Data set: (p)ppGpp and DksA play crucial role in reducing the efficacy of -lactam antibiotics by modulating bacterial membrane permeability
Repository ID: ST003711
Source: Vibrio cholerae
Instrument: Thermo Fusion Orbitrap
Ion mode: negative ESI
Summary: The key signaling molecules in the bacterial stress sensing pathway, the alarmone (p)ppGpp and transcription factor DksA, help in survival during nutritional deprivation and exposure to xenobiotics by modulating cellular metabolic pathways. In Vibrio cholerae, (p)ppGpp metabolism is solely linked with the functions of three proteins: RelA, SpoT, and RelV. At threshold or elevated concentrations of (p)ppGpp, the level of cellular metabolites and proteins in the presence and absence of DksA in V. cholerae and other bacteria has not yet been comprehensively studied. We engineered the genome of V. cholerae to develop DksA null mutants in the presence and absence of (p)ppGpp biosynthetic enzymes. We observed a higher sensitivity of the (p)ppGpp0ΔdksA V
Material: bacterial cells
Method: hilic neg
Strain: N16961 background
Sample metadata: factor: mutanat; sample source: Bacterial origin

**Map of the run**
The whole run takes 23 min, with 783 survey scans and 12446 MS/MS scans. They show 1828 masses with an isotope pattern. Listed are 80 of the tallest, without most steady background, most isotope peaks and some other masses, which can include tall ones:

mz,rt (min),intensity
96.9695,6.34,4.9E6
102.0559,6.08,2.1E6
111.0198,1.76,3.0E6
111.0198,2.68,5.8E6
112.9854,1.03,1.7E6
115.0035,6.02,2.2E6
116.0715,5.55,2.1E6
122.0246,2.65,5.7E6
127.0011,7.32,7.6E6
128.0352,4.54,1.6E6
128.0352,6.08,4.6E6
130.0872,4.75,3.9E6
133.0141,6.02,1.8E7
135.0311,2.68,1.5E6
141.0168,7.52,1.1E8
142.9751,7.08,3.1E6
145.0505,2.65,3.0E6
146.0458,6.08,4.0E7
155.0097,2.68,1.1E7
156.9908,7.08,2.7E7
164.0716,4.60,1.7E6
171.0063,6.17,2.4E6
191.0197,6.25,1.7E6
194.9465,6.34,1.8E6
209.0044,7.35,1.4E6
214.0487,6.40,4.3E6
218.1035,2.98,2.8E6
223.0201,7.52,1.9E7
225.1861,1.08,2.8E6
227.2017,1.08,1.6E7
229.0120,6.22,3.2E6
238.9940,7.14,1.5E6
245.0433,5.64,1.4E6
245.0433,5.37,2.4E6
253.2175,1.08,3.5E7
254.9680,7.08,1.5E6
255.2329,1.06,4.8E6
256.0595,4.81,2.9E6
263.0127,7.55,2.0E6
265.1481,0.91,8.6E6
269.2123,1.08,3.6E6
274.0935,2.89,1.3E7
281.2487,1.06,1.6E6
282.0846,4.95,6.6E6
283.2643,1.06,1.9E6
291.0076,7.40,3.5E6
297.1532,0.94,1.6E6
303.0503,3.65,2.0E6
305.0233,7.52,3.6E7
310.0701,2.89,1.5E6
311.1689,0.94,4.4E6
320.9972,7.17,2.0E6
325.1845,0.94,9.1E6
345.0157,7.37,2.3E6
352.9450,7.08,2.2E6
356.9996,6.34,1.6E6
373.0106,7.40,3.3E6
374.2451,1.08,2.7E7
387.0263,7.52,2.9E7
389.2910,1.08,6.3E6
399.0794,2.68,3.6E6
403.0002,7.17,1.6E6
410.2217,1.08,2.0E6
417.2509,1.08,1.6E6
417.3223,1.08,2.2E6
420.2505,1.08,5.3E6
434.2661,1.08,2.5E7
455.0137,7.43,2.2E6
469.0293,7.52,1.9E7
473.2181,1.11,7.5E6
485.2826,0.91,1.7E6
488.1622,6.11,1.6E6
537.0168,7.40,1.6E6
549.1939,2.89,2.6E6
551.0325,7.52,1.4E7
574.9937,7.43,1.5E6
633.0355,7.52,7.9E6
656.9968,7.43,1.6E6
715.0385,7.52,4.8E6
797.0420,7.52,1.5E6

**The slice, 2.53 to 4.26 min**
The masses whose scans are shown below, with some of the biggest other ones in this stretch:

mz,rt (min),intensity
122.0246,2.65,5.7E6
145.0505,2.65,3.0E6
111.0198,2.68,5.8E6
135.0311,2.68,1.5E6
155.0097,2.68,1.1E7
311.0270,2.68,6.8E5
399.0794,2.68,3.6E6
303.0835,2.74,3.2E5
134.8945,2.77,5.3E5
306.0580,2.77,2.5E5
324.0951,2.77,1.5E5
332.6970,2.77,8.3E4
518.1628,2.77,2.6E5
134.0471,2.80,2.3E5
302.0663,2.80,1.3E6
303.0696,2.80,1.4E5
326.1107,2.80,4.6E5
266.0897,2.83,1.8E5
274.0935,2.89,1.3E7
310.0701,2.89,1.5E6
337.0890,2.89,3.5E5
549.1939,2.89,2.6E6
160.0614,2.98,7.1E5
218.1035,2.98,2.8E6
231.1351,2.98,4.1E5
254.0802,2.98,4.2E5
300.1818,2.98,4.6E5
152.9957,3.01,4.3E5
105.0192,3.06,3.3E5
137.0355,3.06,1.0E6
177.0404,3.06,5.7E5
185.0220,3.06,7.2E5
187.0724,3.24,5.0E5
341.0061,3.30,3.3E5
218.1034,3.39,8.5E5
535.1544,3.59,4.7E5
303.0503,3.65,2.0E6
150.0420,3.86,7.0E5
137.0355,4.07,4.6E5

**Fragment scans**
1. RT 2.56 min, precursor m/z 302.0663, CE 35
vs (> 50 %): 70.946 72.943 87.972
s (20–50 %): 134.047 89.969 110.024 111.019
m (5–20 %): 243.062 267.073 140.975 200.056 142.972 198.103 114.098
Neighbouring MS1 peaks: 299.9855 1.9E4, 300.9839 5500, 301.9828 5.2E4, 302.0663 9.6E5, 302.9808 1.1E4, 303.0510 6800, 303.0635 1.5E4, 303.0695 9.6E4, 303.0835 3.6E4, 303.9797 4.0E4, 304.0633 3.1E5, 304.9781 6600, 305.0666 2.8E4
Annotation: Reads as inorganic or metal-containing ion.

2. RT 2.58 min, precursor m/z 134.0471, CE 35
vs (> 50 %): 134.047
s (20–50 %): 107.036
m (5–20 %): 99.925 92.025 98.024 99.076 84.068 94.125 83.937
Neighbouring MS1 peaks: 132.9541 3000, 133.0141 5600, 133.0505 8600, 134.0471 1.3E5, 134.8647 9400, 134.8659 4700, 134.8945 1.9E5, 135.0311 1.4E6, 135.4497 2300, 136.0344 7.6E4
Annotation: Ion formula C5H4N5-; adduct and structure open. This scan alone may not settle the call.

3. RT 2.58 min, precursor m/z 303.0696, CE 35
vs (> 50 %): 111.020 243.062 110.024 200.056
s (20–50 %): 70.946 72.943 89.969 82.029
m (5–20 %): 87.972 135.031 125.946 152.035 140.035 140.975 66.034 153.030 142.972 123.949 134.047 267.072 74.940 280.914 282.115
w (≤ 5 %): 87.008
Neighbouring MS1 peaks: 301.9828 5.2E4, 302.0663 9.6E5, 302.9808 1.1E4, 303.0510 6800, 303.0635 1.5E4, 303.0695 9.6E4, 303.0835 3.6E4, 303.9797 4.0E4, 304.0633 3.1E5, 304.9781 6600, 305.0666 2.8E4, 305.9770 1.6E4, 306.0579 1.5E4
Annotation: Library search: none. Formula: undetermined.

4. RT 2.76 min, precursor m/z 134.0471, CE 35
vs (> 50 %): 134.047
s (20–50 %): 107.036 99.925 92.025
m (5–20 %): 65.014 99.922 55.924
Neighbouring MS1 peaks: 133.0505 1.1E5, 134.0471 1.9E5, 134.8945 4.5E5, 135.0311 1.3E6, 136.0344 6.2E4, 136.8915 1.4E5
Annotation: Ion formula C5H4N5-; adduct and structure open. Possibly formed in the source.
Assigned peaks: m/z 65.014 C3HN2- (loss of C2H3N3); m/z 92.025 C4H2N3- (loss of CH2N2); m/z 107.036 C4H3N4- (loss of HCN); m/z 134.047 C5H4N5- (precursor)

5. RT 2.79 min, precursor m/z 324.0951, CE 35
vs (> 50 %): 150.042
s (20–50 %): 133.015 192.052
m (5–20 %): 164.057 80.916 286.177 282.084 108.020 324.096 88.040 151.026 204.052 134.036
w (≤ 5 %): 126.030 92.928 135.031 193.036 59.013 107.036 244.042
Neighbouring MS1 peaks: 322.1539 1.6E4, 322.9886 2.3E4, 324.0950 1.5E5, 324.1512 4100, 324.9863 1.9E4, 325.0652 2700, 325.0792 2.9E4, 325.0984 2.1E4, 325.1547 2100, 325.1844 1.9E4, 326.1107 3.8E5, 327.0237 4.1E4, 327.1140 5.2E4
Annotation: C12H14N5O6-; most likely C12H15N5O6 as [M-H]-. No structure assigned. Likely class: Purine nucleosides.
Assigned peaks: m/z 88.040 C3H6NO2-; m/z 108.020 C4H2N3O-; m/z 126.030 C4H4N3O2-; m/z 134.036 C6H4N3O-; m/z 150.042 C5H4N5O-; m/z 151.026 C5H3N4O2-; m/z 164.057 C6H6N5O-; m/z 192.052 C7H6N5O2-; m/z 204.052 C8H6N5O2-; m/z 282.084 C10H12N5O5- (loss of C2H2O); m/z 324.096 C12H14N5O6- (precursor)
Candidates for C12H15N5O6 [M-H]-, with the chance of each: CC(=O)NC1=NC(=O)C2N=CN(C3OC(CO)C(O)C3O)C2=N1 0.24; CC(=O)OCC1OC(n2cnc3c(=O)[nH]c(N)nc32)C(O)C1O 0.04; something else 0.72

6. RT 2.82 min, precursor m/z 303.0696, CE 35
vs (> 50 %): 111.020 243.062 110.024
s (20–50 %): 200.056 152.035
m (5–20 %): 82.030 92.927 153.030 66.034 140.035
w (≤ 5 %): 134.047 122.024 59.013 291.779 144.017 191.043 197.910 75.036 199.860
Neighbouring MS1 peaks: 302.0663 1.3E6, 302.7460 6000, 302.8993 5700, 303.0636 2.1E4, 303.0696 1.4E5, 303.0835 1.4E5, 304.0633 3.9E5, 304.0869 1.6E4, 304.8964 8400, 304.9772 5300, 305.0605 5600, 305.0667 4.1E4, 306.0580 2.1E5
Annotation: Best ion formula, uncertain: C10H13ClN5O4-. What was isolated is the M+1 isotope of that ion. The spectrum may be mixed.

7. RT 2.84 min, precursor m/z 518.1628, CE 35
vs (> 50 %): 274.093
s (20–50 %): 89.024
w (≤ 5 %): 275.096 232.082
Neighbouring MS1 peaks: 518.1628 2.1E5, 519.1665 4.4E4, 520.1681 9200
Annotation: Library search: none. Tentative formulas, best first: C20H28N3O13-, score 0.53. If right, neutral C20H29N3O13, [M-H]-. If C20H28N3O13-: fragment formulas: 274.093 C11H16NO7-, 89.024 C3H5O3-.

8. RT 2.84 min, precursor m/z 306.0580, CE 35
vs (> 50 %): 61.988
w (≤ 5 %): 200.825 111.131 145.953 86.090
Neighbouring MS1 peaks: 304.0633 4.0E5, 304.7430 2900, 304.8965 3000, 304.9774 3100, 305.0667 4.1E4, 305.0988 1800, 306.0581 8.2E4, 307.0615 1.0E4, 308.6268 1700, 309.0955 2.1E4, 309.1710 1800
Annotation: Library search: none. Tentative formulas, best first: C9H12N3O9-, score 0.76; C15H10F2NO4-, score 0.23.

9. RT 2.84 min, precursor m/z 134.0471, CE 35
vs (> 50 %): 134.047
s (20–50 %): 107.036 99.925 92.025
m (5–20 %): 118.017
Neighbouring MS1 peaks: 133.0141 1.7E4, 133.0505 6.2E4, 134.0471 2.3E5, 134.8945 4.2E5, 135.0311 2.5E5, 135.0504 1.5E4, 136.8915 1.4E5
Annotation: Ion formula C5H4N5-; adduct and structure open. Possibly formed in the source.
Assigned peaks: m/z 92.025 C4H2N3- (loss of CH2N2); m/z 107.036 C4H3N4- (loss of HCN); m/z 134.047 C5H4N5- (precursor)

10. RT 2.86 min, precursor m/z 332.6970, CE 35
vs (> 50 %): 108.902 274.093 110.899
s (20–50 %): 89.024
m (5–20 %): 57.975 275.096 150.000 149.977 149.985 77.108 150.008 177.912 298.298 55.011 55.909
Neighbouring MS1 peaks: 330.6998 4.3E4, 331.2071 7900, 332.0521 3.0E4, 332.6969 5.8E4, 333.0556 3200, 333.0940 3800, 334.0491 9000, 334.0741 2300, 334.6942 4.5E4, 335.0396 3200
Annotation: Reads as inorganic or metal-containing ion.

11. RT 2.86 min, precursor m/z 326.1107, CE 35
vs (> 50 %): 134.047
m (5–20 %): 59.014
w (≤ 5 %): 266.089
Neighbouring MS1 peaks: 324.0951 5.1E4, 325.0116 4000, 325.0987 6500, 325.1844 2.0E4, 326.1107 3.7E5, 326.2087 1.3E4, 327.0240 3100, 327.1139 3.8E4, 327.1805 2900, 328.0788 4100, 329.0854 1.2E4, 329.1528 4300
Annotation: [M+CH3COO]- of C10H13N5O4, probably Adenosine, Nc1ncnc2c1ncn2C1OC(CO)C(O)C1O. Likely class: Purine nucleosides.
Assigned peaks: m/z 59.014 C2H3O2-; m/z 134.047 C5H4N5- deprotonated adenine
Candidates for C10H13N5O4 [M+CH3COO]-, with the chance of each: Adenosine, Nc1ncnc2c1ncn2C1OC(CO)C(O)C1O 0.72; something else 0.28

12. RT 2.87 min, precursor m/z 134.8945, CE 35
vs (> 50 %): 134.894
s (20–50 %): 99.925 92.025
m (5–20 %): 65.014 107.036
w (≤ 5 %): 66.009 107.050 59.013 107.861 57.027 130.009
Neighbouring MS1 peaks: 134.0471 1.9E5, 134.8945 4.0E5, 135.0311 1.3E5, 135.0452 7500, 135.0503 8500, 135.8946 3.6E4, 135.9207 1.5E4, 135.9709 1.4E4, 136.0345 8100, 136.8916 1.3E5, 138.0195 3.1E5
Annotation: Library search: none. Formula: undetermined.

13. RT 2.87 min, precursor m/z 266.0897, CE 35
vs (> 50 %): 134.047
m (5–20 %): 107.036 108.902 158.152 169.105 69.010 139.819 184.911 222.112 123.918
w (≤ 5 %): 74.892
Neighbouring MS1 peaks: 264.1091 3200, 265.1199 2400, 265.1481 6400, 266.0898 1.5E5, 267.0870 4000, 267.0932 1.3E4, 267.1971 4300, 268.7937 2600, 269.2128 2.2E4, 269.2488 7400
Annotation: Comes out with scan 11, and together they fit one molecule, C10H13N5O4, as [M+CH3COO]- there and [M-H]- here. Tentatively Adenosine, Nc1ncnc2c1ncn2C1OC(CO)C(O)C1O (C10H13N5O4, [M-H]-). Likely class: Purine nucleosides. Another ion of the same compound would help confirm this.
Assigned peaks: m/z 107.036 C4H3N4-; m/z 134.047 C5H4N5-

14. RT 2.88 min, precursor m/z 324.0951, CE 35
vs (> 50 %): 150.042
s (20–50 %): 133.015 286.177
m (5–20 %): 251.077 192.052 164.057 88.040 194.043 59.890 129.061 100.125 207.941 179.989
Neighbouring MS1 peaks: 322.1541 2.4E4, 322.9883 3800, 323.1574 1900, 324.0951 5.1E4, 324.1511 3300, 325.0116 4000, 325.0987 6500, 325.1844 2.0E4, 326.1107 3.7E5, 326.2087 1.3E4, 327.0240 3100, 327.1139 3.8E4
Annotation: C12H14N5O6-; most likely C12H15N5O6 as [M-H]-. No structure assigned. Likely class: Purine nucleosides.
Assigned peaks: m/z 88.040 C3H6NO2-; m/z 150.042 C5H4N5O-; m/z 164.057 C6H6N5O-; m/z 192.052 C7H6N5O2-; m/z 251.077 C10H11N4O4- (loss of C2H3NO2)
Candidates for C12H15N5O6 [M-H]-, with the chance of each: CC(=O)Nc1nc2c(ncn2C2OC(CO)C(O)C2O)c(=O)[nH]1 0.25; something else 0.75

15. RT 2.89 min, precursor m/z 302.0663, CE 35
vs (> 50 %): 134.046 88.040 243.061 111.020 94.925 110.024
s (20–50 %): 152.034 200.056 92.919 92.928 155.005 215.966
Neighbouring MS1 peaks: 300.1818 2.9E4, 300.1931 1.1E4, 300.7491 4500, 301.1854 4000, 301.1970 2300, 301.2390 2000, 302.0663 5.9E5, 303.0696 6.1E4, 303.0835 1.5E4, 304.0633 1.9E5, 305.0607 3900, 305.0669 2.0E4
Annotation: Appears at about the same time as scan 11, and together they fit one molecule, C10H13N5O4, as [M+CH3COO]- there and [M+Cl]- here. [M+Cl]- of C10H13N5O4; a weak lead is Adenosine, Nc1ncnc2c1ncn2C1OC(CO)C(O)C1O or something close to it. Another ion of the same compound would help confirm this.
Assigned peaks: m/z 88.040 C3H6NO2-; m/z 110.024 C5H4NO2-; m/z 111.020 C4H3N2O2-; m/z 134.046 C5H4N5-

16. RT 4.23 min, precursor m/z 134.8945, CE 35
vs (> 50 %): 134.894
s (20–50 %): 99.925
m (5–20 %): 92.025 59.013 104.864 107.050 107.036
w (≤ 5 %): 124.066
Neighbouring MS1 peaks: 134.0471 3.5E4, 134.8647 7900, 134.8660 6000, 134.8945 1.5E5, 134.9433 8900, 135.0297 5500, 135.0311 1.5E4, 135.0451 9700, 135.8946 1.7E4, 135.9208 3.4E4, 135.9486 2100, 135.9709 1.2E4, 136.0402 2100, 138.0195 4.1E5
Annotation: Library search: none. Formula: undetermined.

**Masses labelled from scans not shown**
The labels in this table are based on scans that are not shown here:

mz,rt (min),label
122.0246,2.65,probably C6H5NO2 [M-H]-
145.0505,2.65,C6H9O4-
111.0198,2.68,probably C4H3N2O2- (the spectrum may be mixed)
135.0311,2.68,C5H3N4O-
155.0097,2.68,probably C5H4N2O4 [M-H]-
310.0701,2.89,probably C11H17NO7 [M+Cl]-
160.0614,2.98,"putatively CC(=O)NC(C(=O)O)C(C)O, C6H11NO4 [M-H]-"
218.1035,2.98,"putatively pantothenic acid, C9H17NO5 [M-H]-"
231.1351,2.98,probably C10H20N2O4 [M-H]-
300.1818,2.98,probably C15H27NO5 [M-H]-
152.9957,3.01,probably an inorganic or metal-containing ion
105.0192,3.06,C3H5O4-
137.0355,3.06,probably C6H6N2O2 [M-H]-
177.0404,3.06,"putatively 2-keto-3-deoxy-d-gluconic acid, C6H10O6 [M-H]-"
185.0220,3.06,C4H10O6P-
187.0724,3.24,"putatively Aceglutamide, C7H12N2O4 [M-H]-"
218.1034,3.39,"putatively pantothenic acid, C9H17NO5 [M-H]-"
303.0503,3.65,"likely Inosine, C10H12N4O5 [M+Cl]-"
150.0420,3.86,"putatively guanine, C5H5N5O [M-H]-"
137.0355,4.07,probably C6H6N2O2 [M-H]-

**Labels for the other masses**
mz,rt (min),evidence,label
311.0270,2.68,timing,probably [2M-H]- of the molecule that gives 155.0097 (C5H4N2O4)
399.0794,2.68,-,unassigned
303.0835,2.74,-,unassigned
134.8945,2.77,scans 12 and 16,unassigned
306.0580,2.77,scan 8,unassigned
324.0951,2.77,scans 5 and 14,probably C12H15N5O6 [M-H]-
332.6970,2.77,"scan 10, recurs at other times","probably an inorganic or metal-containing ion (perhaps background, or a peak's tail)"
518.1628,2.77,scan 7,unassigned
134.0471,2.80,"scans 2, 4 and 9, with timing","C5H4N5-, probably an in-source fragment of the molecule that gives 326.1107 (likely Adenosine)"
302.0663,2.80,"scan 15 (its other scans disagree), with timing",probably [M+Cl]- of the molecule that gives 326.1107 (likely Adenosine)
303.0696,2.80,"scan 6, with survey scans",probably an isotope peak of 302.0663
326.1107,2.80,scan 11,"likely Adenosine, C10H13N5O4 [M+CH3COO]-"
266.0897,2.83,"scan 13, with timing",probably [M-H]- of the molecule that gives 326.1107 (likely Adenosine)
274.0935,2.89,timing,probably [M-H]- of the molecule that gives 310.0701 (C11H17NO7)
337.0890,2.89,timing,probably [M+NO3]- of the molecule that gives 310.0701 (C11H17NO7)
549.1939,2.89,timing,probably [2M-H]- of the molecule that gives 310.0701 (C11H17NO7)
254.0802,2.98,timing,probably [M+Cl]- of the molecule that gives 218.1035 (putatively pantothenic acid)
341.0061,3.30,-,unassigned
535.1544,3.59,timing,probably [2M-H]- of the molecule that gives 303.0503 (likely Inosine)

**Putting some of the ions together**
- At 2.68 min, 2 masses probably come from one molecule, C5H4N2O4: 155.0097 [M-H]- and 311.0270 [2M-H]-.
- At 2.80 min, 4 masses probably come from one molecule, likely Adenosine (C10H13N5O4): 326.1107 [M+CH3COO]-, 266.0897 [M-H]-, 302.0663 [M+Cl]- and 134.0471 fragment.
- At 2.89 min, 4 masses probably come from one molecule, C11H17NO7: 310.0701 [M+Cl]-, 274.0935 [M-H]-, 337.0890 [M+NO3]- and 549.1939 [2M-H]-.
- At 2.98 min, 2 masses probably come from one molecule, putatively pantothenic acid (C9H17NO5): 218.1035 [M-H]- and 254.0802 [M+Cl]-.
- At 3.65 min, 2 masses probably come from one molecule, likely Inosine (C10H12N4O5): 303.0503 [M+Cl]- and 535.1544 [2M-H]-.